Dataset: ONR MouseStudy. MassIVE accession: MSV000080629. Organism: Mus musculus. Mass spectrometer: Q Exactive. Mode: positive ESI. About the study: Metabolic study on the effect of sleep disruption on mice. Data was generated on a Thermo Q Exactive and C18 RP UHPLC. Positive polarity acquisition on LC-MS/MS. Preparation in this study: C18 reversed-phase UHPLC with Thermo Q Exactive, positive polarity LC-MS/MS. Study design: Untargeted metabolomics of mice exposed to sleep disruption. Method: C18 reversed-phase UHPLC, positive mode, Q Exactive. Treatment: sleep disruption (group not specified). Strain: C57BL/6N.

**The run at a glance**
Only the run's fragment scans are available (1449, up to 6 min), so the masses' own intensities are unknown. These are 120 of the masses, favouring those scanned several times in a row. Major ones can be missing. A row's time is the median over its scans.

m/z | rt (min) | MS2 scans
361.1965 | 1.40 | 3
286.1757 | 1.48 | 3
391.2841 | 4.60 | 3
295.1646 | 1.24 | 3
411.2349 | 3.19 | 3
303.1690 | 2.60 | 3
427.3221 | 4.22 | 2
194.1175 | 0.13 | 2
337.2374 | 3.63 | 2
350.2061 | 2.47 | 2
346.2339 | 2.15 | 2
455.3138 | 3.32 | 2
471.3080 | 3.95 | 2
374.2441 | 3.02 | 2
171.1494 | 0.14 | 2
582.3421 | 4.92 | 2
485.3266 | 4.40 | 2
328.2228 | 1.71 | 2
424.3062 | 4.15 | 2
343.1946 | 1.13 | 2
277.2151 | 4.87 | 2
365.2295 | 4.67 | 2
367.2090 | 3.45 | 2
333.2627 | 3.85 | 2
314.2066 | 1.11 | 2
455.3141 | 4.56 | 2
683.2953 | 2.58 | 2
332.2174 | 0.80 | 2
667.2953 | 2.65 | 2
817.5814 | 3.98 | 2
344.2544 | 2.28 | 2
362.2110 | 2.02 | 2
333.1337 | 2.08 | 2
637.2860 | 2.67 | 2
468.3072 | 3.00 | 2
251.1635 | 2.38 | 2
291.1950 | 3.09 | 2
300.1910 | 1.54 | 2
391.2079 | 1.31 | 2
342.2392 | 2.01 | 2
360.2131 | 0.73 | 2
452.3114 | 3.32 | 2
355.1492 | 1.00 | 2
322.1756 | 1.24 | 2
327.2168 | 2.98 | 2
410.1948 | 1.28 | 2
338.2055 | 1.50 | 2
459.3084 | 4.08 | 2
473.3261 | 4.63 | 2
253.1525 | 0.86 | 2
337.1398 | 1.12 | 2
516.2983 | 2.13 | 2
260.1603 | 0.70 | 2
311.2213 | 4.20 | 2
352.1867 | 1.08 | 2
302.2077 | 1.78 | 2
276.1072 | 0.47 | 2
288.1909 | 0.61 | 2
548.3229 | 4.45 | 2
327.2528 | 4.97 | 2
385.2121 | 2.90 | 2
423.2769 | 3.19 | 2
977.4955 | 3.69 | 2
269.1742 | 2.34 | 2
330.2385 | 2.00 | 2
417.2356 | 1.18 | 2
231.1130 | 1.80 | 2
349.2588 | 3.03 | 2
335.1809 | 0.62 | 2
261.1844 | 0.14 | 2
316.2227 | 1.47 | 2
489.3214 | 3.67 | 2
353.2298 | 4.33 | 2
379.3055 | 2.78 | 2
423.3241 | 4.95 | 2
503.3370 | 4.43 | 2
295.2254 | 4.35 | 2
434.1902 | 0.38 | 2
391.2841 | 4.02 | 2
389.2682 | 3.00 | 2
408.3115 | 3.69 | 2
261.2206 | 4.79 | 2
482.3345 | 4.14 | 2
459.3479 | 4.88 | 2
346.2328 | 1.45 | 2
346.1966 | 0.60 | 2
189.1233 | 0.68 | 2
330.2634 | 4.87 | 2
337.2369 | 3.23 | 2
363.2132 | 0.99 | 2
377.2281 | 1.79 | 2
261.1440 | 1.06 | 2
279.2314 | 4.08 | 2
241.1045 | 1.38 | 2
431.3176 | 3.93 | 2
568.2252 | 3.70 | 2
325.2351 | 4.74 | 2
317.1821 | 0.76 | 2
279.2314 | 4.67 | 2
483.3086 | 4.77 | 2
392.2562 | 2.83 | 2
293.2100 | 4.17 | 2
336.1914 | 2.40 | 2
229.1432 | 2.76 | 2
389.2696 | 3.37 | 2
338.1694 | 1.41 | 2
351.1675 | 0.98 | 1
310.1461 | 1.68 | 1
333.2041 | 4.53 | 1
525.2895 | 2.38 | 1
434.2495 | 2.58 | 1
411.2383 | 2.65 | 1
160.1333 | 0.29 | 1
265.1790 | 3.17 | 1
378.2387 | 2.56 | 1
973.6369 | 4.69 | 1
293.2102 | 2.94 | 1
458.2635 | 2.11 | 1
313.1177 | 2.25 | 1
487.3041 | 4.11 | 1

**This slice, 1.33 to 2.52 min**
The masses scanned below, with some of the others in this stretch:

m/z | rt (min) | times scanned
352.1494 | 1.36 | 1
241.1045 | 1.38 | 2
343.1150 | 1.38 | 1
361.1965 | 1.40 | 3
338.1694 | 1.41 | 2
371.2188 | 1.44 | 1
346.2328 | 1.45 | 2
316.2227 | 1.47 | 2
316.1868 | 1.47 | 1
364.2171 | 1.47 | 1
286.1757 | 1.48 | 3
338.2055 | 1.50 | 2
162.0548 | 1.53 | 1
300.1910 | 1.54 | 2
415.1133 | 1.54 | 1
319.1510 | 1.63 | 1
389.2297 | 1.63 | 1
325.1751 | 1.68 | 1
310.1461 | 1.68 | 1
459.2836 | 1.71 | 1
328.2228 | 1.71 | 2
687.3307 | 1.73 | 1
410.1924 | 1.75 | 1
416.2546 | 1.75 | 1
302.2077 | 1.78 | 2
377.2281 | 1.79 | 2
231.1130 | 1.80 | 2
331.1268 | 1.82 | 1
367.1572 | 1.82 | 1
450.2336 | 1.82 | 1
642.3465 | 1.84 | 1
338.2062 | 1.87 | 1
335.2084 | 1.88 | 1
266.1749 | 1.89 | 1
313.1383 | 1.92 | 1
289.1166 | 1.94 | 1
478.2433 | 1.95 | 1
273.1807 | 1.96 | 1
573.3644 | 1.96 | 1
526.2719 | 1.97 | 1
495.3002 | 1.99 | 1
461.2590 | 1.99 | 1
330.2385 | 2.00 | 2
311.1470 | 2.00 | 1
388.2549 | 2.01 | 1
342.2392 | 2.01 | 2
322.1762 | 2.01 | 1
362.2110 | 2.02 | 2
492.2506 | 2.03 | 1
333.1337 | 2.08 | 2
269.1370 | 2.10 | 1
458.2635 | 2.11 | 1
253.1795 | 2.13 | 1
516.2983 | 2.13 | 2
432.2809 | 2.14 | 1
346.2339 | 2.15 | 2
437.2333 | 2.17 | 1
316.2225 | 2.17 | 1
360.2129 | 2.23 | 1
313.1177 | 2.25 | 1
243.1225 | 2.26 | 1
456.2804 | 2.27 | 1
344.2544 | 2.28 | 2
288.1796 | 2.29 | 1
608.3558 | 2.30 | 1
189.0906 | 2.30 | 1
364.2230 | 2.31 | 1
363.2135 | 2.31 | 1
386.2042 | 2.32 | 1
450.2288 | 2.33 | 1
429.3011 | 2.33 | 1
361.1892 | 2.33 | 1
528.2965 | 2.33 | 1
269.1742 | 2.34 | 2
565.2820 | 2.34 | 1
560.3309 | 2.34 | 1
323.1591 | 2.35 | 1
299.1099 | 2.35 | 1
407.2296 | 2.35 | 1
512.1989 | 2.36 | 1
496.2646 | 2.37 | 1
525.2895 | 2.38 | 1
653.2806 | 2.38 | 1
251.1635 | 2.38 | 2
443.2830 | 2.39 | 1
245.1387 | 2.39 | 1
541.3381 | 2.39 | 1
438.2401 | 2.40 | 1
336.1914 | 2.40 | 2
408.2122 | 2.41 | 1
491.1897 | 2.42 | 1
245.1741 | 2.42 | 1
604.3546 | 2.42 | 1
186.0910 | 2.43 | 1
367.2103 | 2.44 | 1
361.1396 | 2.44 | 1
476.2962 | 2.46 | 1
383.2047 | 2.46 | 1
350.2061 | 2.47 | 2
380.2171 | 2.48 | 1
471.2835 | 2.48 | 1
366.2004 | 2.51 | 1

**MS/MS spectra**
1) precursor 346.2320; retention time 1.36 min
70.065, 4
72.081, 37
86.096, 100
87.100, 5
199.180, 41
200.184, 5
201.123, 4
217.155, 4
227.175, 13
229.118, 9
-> C16H32N3O5+; most likely C16H31N3O5 as [M+H]+. No structure assigned. A better scan would help confirm this.
Peaks:
m/z 72.081 C4H10N+
m/z 86.096 C5H12N+
m/z 199.180 C11H23N2O+
m/z 201.123 C9H17N2O3+
m/z 217.155 C10H21N2O3+
m/z 227.175 C12H23N2O2+
m/z 229.118 C10H17N2O4+

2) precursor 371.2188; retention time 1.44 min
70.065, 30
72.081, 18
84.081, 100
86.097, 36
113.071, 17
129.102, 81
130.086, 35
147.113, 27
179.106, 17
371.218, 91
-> Candidate ion formulas, none certain: C19H27N6O2+ 0.74; C18H31N2O6+ 0.10. Top candidate: [M+H]+ of C19H26N6O2. Under C19H27N6O2+: fragments: 179.106 C11H15O2+, 147.113 C6H15N2O2+, 130.086 C6H12NO2+, 113.071 C5H9N2O+, 86.097 C5H12N+, 84.081 C5H10N+, 72.081 C4H10N+, 70.065 C4H8N+.

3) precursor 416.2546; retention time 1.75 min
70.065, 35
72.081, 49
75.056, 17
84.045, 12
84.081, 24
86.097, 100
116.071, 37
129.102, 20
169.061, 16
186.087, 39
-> By mass alone: 169.061 C7H9N2O3+, 116.071 C5H10NO2+, 86.097 C5H12N+, 84.081 C5H10N+, 84.045 C4H6NO+, 75.056 C2H7N2O+, 72.081 C4H10N+, 70.065 C4H8N+. Commonly read as 86.097 (leucine or isoleucine immonium), 84.081 (lysine or pipecolate immonium), 70.065 (proline immonium), though other structures fit. Candidate ion formulas, none certain: C23H34N3O4+ 0.28.

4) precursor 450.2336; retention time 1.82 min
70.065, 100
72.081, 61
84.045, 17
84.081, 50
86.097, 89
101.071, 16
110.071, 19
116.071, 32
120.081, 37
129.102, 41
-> Best ion formula, uncertain: C19H33N5NaO6+. Another ion of the same compound would help confirm this.
Peaks:
m/z 70.065 C4H8N+
m/z 72.081 C4H10N+
m/z 84.045 C4H6NO+
m/z 84.081 C5H10N+
m/z 86.097 C5H12N+
m/z 101.071 C4H9N2O+
m/z 110.071 C5H8N3+
m/z 116.071 C5H10NO2+
m/z 120.081 C8H10N+

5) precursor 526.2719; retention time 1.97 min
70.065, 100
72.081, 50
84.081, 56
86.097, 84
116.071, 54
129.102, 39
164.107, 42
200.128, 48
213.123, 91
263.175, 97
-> By mass alone: 116.071 C5H10NO2+, 86.097 C5H12N+, 84.081 C5H10N+, 72.081 C4H10N+, 70.065 C4H8N+. Commonly read as 86.097 (leucine or isoleucine immonium), 84.081 (lysine or pipecolate immonium), 70.065 (proline immonium), though other structures fit.

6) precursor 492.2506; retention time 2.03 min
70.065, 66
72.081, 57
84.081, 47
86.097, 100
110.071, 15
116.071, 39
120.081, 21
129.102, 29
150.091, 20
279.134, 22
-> By mass alone: 120.081 C8H10N+, 116.071 C5H10NO2+, 86.097 C5H12N+, 84.081 C5H10N+, 72.081 C4H10N+, 70.065 C4H8N+. Commonly read as 120.081 (phenylalanine immonium), 86.097 (leucine or isoleucine immonium), 84.081 (lysine or pipecolate immonium), though other structures fit.

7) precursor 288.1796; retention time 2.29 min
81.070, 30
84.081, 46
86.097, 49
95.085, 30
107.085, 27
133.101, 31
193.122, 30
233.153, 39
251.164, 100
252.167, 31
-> Best ion formula, uncertain: C14H26NO5+.
Peaks:
m/z 81.070 C6H9+
m/z 95.085 C7H11+
m/z 107.085 C8H11+
m/z 193.122 C12H17O2+

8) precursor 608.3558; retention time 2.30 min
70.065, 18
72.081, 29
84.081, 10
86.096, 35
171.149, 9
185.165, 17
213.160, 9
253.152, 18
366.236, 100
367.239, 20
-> By mass alone: 86.096 C5H12N+, 84.081 C5H10N+, 72.081 C4H10N+, 70.065 C4H8N+. Commonly read as 86.096 (leucine or isoleucine immonium), 70.065 (proline immonium), though other structures fit.

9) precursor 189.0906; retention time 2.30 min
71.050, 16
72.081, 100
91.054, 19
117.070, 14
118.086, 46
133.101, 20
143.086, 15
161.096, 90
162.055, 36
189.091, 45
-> Neutral losses: CO to 161.096, CH2O2 to 143.086. By mass alone: 143.086 C11H11+, 117.070 C9H9+, 91.054 C7H7+, 72.081 C4H10N+, 71.050 C4H7O+. Commonly read as 91.054 (benzyl or tropylium), though other structures fit.

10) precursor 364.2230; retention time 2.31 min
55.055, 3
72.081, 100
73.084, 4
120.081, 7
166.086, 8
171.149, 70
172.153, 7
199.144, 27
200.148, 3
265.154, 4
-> Likely Val-Val-Phe, CC(C)C(N)C(=O)NC(C(=O)NC(Cc1ccccc1)C(=O)O)C(C)C or a close isomer (C19H29N3O4, [M+H]+).
Peaks:
m/z 72.081 C4H10N+
m/z 120.081 C8H10N+
m/z 166.086 C9H12NO2+
m/z 171.149 C9H19N2O+
m/z 199.144 C10H19N2O2+
m/z 265.154 C14H21N2O3+ (loss of C5H9NO)

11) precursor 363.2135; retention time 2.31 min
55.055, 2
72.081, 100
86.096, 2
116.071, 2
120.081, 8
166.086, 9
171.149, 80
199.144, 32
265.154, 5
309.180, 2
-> C16H31N2O7+; most likely C16H30N2O7 as [M+H]+. No structure assigned. A better scan would help confirm this.
Peaks:
m/z 72.081 C4H10N+
m/z 120.081 C8H10N+
m/z 166.086 C9H12NO2+
m/z 171.149 C9H19N2O+
m/z 199.144 C10H19N2O2+
m/z 265.154 C14H21N2O3+

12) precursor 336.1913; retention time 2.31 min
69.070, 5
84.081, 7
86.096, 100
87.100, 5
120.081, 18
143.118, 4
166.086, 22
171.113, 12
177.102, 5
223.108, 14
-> [M+H]+ of C17H25N3O4; a weak lead is Ile-Gly-Phe, CCC(C)C(N)C(=O)NCC(=O)NC(Cc1ccccc1)C(=O)O or something close to it. Likely class: Polypeptides.
Peaks:
m/z 69.070 C5H9+
m/z 84.081 C5H10N+
m/z 86.096 C5H12N+
m/z 120.081 C8H10N+
m/z 143.118 C7H15N2O+
m/z 166.086 C9H12NO2+
m/z 171.113 C8H15N2O2+
m/z 177.102 C10H13N2O+
m/z 223.108 C11H15N2O3+

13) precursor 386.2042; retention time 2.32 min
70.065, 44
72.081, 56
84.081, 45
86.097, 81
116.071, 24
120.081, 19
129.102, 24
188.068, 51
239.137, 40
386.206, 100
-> Elutes with scan 10, and the two masses fit one molecule, C19H29N3O4, as [M+H]+ there and [M+Na]+ here. The ion is then C19H29N3NaO4+.
Peaks:
m/z 70.065 C4H8N+
m/z 72.081 C4H10N+
m/z 84.081 C5H10N+
m/z 86.097 C5H12N+
m/z 116.071 C5H10NO2+
m/z 120.081 C8H10N+
m/z 188.068 C9H11NNaO2+
m/z 239.137 C10H20N2NaO3+
m/z 386.206 C19H29N3NaO4+ (precursor)
Possible structures for C19H29N3O4 [M+Na]+ (probability):
Val-Val-Phe, CC(C)C(N)C(=O)NC(C(=O)NC(Cc1ccccc1)C(=O)O)C(C)C (0.48)
other (0.52)

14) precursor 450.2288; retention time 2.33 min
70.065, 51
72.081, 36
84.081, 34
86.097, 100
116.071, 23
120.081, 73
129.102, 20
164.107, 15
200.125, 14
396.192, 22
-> By mass alone: 120.081 C8H10N+, 116.071 C5H10NO2+, 86.097 C5H12N+, 84.081 C5H10N+, 72.081 C4H10N+, 70.065 C4H8N+. Commonly read as 120.081 (phenylalanine immonium), 86.097 (leucine or isoleucine immonium), 84.081 (lysine or pipecolate immonium), though other structures fit.

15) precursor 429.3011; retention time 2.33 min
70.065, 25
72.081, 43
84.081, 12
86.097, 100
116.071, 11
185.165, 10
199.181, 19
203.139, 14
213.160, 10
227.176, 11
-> By mass alone: 116.071 C5H10NO2+, 86.097 C5H12N+, 84.081 C5H10N+, 72.081 C4H10N+, 70.065 C4H8N+. Commonly read as 86.097 (leucine or isoleucine immonium), 70.065 (proline immonium), though other structures fit.

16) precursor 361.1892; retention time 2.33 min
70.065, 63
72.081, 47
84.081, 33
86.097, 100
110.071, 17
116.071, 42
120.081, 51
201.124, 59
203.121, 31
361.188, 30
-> By mass alone: 120.081 C8H10N+, 116.071 C5H10NO2+, 86.097 C5H12N+, 84.081 C5H10N+, 72.081 C4H10N+, 70.065 C4H8N+. Commonly read as 120.081 (phenylalanine immonium), 86.097 (leucine or isoleucine immonium), 84.081 (lysine or pipecolate immonium), though other structures fit. Candidate ion formulas, none certain: C15H29N4O4S+ 0.21.

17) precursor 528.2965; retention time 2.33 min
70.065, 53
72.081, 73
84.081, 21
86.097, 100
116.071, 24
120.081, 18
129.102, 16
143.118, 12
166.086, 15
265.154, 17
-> By mass alone: 120.081 C8H10N+, 116.071 C5H10NO2+, 86.097 C5H12N+, 84.081 C5H10N+, 72.081 C4H10N+, 70.065 C4H8N+. Commonly read as 120.081 (phenylalanine immonium), 84.081 (lysine or pipecolate immonium), 70.065 (proline immonium), though other structures fit.

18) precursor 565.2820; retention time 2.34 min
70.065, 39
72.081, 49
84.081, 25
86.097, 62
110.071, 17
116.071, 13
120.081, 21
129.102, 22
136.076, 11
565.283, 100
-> By mass alone: 120.081 C8H10N+, 116.071 C5H10NO2+, 86.097 C5H12N+, 84.081 C5H10N+, 72.081 C4H10N+, 70.065 C4H8N+. Commonly read as 120.081 (phenylalanine immonium), 86.097 (leucine or isoleucine immonium), 84.081 (lysine or pipecolate immonium), though other structures fit.

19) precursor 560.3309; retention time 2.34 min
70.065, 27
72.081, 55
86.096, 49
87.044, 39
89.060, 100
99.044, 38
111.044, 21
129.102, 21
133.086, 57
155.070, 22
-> Best ion formula, uncertain: C24H50NO13+. A better scan would help confirm this.
Peaks:
m/z 87.044 C4H7O2+
m/z 89.060 C4H9O2+
m/z 99.044 C5H7O2+
m/z 111.044 C6H7O2+
m/z 155.070 C8H11O3+

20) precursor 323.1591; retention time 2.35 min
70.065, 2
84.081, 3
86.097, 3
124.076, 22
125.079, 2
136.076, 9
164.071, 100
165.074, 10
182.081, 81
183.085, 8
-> Best ion formula, uncertain: C16H23N2O5+.
Peaks:
m/z 124.076 C7H10NO+
m/z 136.076 C8H10NO+
m/z 164.071 C9H10NO2+
m/z 182.081 C9H12NO3+

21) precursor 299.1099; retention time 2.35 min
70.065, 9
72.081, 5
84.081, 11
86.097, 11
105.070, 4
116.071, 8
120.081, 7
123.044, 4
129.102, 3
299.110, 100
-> By mass alone: 120.081 C8H10N+, 116.071 C5H10NO2+, 105.070 C8H9+, 86.097 C5H12N+, 84.081 C5H10N+, 72.081 C4H10N+, 70.065 C4H8N+. Commonly read as 120.081 (phenylalanine immonium), 86.097 (leucine or isoleucine immonium), 84.081 (lysine or pipecolate immonium), though other structures fit.

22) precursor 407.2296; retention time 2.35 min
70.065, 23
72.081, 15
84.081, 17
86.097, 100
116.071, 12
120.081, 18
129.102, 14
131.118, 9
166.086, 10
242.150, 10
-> [M+H]+ of C20H30N4O5; a weak lead is Leu-Gln-Phe, CC(C)CC(N)C(=O)NC(CCC(N)=O)C(=O)NC(Cc1ccccc1)C(=O)O or something close to it. Likely class: Polypeptides.
Peaks:
m/z 70.065 C4H8N+
m/z 72.081 C4H10N+
m/z 84.081 C5H10N+
m/z 86.097 C5H12N+
m/z 116.071 C5H10NO2+
m/z 120.081 C8H10N+
m/z 131.118 C6H15N2O+
m/z 166.086 C9H12NO2+
m/z 242.150 C11H20N3O3+

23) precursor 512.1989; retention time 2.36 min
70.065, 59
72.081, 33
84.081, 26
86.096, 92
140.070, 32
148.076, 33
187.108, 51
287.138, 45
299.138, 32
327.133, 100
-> Best ion formula, uncertain: C26H30N3O8+. A better scan would help confirm this.
Peaks:
m/z 70.065 C4H8N+
m/z 72.081 C4H10N+
m/z 84.081 C5H10N+
m/z 86.096 C5H12N+
m/z 140.070 C7H10NO2+
m/z 148.076 C9H10NO+
m/z 187.108 C8H15N2O3+
m/z 287.138 C16H19N2O3+
m/z 299.138 C17H19N2O3+
m/z 327.133 C18H19N2O4+

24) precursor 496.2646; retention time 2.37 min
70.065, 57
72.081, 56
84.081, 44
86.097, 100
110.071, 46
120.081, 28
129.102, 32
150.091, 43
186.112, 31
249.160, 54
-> By mass alone: 150.091 C9H12NO+, 120.081 C8H10N+, 86.097 C5H12N+, 84.081 C5H10N+, 72.081 C4H10N+, 70.065 C4H8N+. Commonly read as 120.081 (phenylalanine immonium), 86.097 (leucine or isoleucine immonium), 84.081 (lysine or pipecolate immonium), though other structures fit. Candidate ion formulas, none certain: C24H38N3O8+ 0.14.

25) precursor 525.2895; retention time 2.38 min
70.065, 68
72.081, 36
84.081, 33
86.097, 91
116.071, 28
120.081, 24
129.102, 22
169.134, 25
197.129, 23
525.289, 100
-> By mass alone: 169.134 C9H17N2O+, 120.081 C8H10N+, 116.071 C5H10NO2+, 86.097 C5H12N+, 84.081 C5H10N+, 72.081 C4H10N+, 70.065 C4H8N+. Commonly read as 120.081 (phenylalanine immonium), 86.097 (leucine or isoleucine immonium), 84.081 (lysine or pipecolate immonium), though other structures fit.

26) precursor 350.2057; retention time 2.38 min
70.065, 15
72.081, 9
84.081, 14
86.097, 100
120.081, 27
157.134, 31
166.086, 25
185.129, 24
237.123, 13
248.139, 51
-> C18H28N3O4+; most likely C18H27N3O4 as [M+H]+. No structure assigned. Likely class: Polypeptides.
Peaks:
m/z 70.065 C4H8N+
m/z 72.081 C4H10N+
m/z 84.081 C5H10N+
m/z 86.097 C5H12N+
m/z 120.081 C8H10N+
m/z 157.134 C8H17N2O+
m/z 166.086 C9H12NO2+
m/z 185.129 C9H17N2O2+
m/z 237.123 C12H17N2O3+
m/z 248.139 C13H18N3O2+
Possible structures for C18H27N3O4 [M+H]+ (probability):
Leu-Ala-Phe, CC(C)CC(N)C(=O)NC(C)C(=O)NC(Cc1ccccc1)C(=O)O (0.11)
Ile-Ala-Phe, CCC(C)C(N)C(=O)NC(C)C(=O)NC(Cc1ccccc1)C(=O)O (0.08)
Ala-Ile-Phe, CCC(C)C(NC(=O)C(C)N)C(=O)NC(Cc1ccccc1)C(=O)O (0.03)
other (0.78)

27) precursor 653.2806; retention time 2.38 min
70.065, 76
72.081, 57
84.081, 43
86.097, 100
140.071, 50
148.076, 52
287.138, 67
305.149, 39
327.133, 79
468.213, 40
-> By mass alone: 140.071 C7H10NO2+, 86.097 C5H12N+, 84.081 C5H10N+, 72.081 C4H10N+, 70.065 C4H8N+. Commonly read as 86.097 (leucine or isoleucine immonium), 84.081 (lysine or pipecolate immonium), 70.065 (proline immonium), though other structures fit.

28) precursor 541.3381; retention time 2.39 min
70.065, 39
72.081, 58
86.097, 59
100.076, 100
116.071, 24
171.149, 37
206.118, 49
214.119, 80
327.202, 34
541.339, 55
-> Best ion formula, uncertain: C30H45N4O5+.
Peaks:
m/z 70.065 C4H8N+
m/z 72.081 C4H10N+
m/z 86.097 C5H12N+
m/z 100.076 C5H10NO+
m/z 116.071 C5H10NO2+
m/z 171.149 C9H19N2O+
m/z 206.118 C12H16NO2+
m/z 214.119 C9H16N3O3+
m/z 327.202 C15H27N4O4+
m/z 541.339 C30H45N4O5+ (precursor)
Possible structures for C30H44N4O5 [M+H]+ (probability):
CC(=O)NCCCNCCCCN(CCCNC(=O)CCc1ccc(O)cc1)C(=O)CCc1ccc(O)cc1 (in silico) (0.11)
other (0.89)

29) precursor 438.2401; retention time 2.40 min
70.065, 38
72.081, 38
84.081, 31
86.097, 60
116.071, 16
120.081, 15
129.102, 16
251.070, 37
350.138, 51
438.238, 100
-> C25H32N3O4+; most likely C25H31N3O4 as [M+H]+. No structure assigned. A better scan would help confirm this.
Peaks:
m/z 70.065 C4H8N+
m/z 72.081 C4H10N+
m/z 84.081 C5H10N+
m/z 86.097 C5H12N+
m/z 116.071 C5H10NO2+
m/z 120.081 C8H10N+
m/z 251.070 C16H11O3+
m/z 350.138 C21H20NO4+ (loss of C4H12N2)
m/z 438.238 C25H32N3O4+ (precursor)
Possible structures for C25H31N3O4 [M+H]+ (probability):
Lunarine, O=C1CCC23C=CC(=O)NCCCCNCCCNC(=O)C=Cc4ccc(c2c4)OC3C1 (0.15)
Dicoumaroyl Spermidine, O=C(C=Cc1ccc(O)cc1)NCCCCNCCCNC(=O)C=Cc1ccc(O)cc1 (0.12)
O=C1CCC23C=CC(=O)NCCCNCCCCNC(=O)C=Cc4ccc(c2c4)OC3C1 (0.03)
other (0.70)

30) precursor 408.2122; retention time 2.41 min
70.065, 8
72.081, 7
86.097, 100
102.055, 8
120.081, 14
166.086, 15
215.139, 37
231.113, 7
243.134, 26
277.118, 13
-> [M+H]+ of C20H29N3O6; a weak lead is Ile-Glu-Phe, CCC(C)C(N)C(=O)NC(CCC(=O)O)C(=O)NC(Cc1ccccc1)C(=O)O or something close to it.
Peaks:
m/z 70.065 C4H8N+
m/z 72.081 C4H10N+
m/z 86.097 C5H12N+
m/z 102.055 C4H8NO2+
m/z 120.081 C8H10N+
m/z 166.086 C9H12NO2+
m/z 215.139 C10H19N2O3+
m/z 231.113 C13H15N2O2+
m/z 243.134 C11H19N2O4+
m/z 277.118 C14H17N2O4+
Possible structures for C20H29N3O6 [M+H]+ (probability):
Ile-Glu-Phe, CCC(C)C(N)C(=O)NC(CCC(=O)O)C(=O)NC(Cc1ccccc1)C(=O)O (0.34)
Leu-Glu-Phe, CC(C)CC(N)C(=O)NC(CCC(=O)O)C(=O)NC(Cc1ccccc1)C(=O)O (0.09)
Glu-Ile-Phe, CCC(C)C(NC(=O)C(N)CCC(=O)O)C(=O)NC(Cc1ccccc1)C(=O)O (0.04)
other (0.53)

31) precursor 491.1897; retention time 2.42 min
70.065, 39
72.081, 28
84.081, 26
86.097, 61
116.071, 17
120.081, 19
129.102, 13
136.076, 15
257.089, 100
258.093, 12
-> Best ion formula, uncertain: C24H28N4NaO6+.
Peaks:
m/z 70.065 C4H8N+
m/z 72.081 C4H10N+
m/z 84.081 C5H10N+
m/z 86.097 C5H12N+
m/z 116.071 C5H10NO2+
m/z 120.081 C8H10N+
m/z 136.076 C8H10NO+

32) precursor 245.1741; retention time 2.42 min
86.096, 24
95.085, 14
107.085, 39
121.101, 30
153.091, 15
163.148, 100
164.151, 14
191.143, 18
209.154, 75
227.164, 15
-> Neutral losses: H2O to 227.164, 2 H2O to 209.154, 3 H2O to 191.143. By mass alone: 95.085 C7H11+, 86.096 C5H12N+. Commonly read as 86.096 (leucine or isoleucine immonium), though other structures fit.

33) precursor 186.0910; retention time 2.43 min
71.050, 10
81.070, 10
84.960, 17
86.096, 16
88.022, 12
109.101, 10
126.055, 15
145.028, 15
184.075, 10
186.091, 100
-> By mass alone: 109.101 C8H13+, 81.070 C6H9+, 71.050 C4H7O+.

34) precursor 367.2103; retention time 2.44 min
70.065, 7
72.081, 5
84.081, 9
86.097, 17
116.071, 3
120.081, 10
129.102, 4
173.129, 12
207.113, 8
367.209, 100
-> By mass alone: 120.081 C8H10N+, 116.071 C5H10NO2+, 86.097 C5H12N+, 84.081 C5H10N+, 72.081 C4H10N+, 70.065 C4H8N+. Commonly read as 120.081 (phenylalanine immonium), 86.097 (leucine or isoleucine immonium), 84.081 (lysine or pipecolate immonium), though other structures fit.

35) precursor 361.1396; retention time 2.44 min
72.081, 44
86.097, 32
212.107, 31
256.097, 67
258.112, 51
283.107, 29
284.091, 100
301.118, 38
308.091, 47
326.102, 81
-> Neutral losses: H2O + NH3 to 326.102, C2H4O2 to 301.118. By mass alone: 86.097 C5H12N+, 72.081 C4H10N+. Commonly read as 86.097 (leucine or isoleucine immonium), though other structures fit. Candidate ion formulas, none certain: C18H21N2O6+ 0.47.

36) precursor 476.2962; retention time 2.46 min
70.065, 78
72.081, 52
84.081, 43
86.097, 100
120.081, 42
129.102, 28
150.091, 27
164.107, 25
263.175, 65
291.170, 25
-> By mass alone: 150.091 C9H12NO+, 120.081 C8H10N+, 86.097 C5H12N+, 84.081 C5H10N+, 72.081 C4H10N+, 70.065 C4H8N+. Commonly read as 120.081 (phenylalanine immonium), 86.097 (leucine or isoleucine immonium), 84.081 (lysine or pipecolate immonium), though other structures fit. Candidate ion formulas, none certain: C22H42N3O8+ 0.19.

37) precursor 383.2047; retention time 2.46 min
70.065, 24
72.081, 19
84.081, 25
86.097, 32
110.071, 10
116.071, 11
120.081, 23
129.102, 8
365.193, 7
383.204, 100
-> Neutral losses: H2O to 365.193. By mass alone: 120.081 C8H10N+, 116.071 C5H10NO2+, 86.097 C5H12N+, 84.081 C5H10N+, 72.081 C4H10N+, 70.065 C4H8N+. Commonly read as 120.081 (phenylalanine immonium), 86.097 (leucine or isoleucine immonium), 84.081 (lysine or pipecolate immonium), though other structures fit.

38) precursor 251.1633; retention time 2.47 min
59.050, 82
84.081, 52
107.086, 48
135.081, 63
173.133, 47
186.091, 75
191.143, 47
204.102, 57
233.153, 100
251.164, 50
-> Neutral losses: H2O to 233.153, C2H4O2 to 191.143. By mass alone: 173.133 C13H17+, 135.081 C9H11O+, 107.086 C8H11+, 84.081 C5H10N+, 59.050 C3H7O+. Commonly read as 84.081 (lysine or pipecolate immonium), though other structures fit.

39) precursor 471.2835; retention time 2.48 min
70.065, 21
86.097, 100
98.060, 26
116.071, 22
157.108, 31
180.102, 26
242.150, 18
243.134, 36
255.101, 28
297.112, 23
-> Best ion formula, uncertain: C22H39N4O7+.
Peaks:
m/z 70.065 C4H8N+
m/z 86.097 C5H12N+
m/z 98.060 C5H8NO+
m/z 116.071 C5H10NO2+
m/z 157.108 C6H13N4O+
m/z 180.102 C10H14NO2+
m/z 242.150 C11H20N3O3+
m/z 243.134 C11H19N2O4+
m/z 255.101 C16H15O3+

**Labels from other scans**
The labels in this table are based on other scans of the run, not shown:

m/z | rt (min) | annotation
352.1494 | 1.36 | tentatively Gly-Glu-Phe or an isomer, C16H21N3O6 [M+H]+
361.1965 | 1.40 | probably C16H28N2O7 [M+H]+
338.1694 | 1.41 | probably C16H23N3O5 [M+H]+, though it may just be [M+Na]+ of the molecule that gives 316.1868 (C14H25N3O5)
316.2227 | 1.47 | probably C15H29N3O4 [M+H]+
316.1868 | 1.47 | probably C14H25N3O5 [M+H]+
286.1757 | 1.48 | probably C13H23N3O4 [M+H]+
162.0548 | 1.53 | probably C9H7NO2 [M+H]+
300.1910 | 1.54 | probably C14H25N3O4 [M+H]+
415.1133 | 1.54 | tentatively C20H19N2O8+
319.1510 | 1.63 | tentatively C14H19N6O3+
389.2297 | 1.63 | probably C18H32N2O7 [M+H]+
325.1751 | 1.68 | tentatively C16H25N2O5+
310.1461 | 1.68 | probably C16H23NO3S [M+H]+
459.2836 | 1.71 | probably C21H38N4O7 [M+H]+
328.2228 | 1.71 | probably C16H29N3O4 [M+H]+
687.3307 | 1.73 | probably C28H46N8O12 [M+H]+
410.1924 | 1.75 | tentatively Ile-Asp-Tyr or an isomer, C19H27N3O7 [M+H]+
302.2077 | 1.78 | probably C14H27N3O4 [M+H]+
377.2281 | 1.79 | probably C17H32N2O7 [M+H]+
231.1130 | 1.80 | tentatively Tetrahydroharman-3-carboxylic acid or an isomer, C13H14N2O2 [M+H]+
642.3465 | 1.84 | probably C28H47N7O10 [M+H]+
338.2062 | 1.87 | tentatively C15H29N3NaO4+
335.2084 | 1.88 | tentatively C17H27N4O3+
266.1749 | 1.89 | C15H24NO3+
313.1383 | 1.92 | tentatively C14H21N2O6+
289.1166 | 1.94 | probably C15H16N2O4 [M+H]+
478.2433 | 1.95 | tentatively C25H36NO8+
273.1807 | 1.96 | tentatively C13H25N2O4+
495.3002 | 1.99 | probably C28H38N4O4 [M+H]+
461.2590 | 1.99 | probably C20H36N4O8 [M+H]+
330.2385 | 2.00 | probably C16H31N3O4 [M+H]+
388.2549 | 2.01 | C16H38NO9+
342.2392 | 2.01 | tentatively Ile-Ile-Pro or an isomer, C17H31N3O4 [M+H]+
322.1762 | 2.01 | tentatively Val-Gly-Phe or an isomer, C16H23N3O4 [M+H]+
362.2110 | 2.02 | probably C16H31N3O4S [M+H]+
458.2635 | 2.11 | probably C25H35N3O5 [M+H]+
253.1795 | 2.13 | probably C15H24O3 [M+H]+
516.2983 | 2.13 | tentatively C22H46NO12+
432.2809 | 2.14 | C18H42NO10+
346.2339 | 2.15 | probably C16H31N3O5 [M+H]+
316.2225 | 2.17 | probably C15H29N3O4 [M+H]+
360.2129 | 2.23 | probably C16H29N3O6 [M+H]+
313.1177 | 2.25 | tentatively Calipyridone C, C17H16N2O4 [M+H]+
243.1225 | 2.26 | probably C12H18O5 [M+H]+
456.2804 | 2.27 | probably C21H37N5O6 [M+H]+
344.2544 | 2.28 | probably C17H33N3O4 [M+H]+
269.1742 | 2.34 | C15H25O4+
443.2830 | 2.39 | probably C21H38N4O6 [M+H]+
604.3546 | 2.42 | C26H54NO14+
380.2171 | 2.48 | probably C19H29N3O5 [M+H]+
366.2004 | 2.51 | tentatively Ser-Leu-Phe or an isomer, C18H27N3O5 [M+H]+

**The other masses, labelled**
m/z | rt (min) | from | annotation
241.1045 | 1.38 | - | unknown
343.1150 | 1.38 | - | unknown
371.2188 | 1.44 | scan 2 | unknown
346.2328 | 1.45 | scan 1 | probably C16H31N3O5 [M+H]+
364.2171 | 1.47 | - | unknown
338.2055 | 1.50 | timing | probably [M+Na]+ of the molecule that gives 316.2227 (C15H29N3O4)
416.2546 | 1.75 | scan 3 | unknown
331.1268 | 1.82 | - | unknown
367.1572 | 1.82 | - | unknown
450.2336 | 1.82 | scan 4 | tentatively C19H33N5NaO6+
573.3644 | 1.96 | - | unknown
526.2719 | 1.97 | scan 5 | unknown
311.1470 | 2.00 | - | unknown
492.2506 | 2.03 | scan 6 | unknown
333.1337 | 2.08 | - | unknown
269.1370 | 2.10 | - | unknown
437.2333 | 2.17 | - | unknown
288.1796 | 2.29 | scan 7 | tentatively C14H26NO5+
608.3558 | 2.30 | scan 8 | unknown
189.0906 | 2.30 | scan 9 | unknown
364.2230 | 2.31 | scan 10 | likely Val-Val-Phe or an isomer, C19H29N3O4 [M+H]+
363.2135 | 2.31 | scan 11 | probably C16H30N2O7 [M+H]+
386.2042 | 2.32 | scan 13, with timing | probably [M+Na]+ of the molecule that gives 364.2230 (likely Val-Val-Phe or an isomer)
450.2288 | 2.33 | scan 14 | unknown
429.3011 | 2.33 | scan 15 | unknown
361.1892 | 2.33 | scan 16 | unknown
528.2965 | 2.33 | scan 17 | unknown
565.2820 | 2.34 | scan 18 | unknown
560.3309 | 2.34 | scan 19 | tentatively C24H50NO13+
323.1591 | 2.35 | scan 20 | tentatively C16H23N2O5+
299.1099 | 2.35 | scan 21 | unknown
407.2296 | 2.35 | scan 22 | tentatively Leu-Gln-Phe or an isomer, C20H30N4O5 [M+H]+
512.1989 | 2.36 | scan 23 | tentatively C26H30N3O8+
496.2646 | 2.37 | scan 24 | unknown
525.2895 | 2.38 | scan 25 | unknown
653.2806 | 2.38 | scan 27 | unknown
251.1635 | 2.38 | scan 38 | unknown
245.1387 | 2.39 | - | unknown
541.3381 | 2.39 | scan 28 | tentatively C30H45N4O5+
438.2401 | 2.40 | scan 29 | probably C25H31N3O4 [M+H]+
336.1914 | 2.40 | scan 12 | tentatively Ile-Gly-Phe or an isomer, C17H25N3O4 [M+H]+
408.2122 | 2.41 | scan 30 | tentatively Ile-Glu-Phe or an isomer, C20H29N3O6 [M+H]+
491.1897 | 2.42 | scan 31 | tentatively C24H28N4NaO6+
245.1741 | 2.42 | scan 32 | unknown
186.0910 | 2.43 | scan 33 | unknown
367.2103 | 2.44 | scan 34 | unknown
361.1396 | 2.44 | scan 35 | unknown
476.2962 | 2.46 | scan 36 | unknown
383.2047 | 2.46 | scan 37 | unknown
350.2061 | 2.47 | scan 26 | probably C18H27N3O4 [M+H]+
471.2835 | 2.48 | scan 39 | tentatively C22H39N4O7+

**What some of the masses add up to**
- At 1.47 min, 2 masses probably come from one molecule, C15H29N3O4: 316.2227 [M+H]+ and 338.2055 [M+Na]+.
- At 2.31 min, 2 masses probably come from one molecule, likely Val-Val-Phe or an isomer (C19H29N3O4): 364.2230 [M+H]+ and 386.2042 [M+Na]+.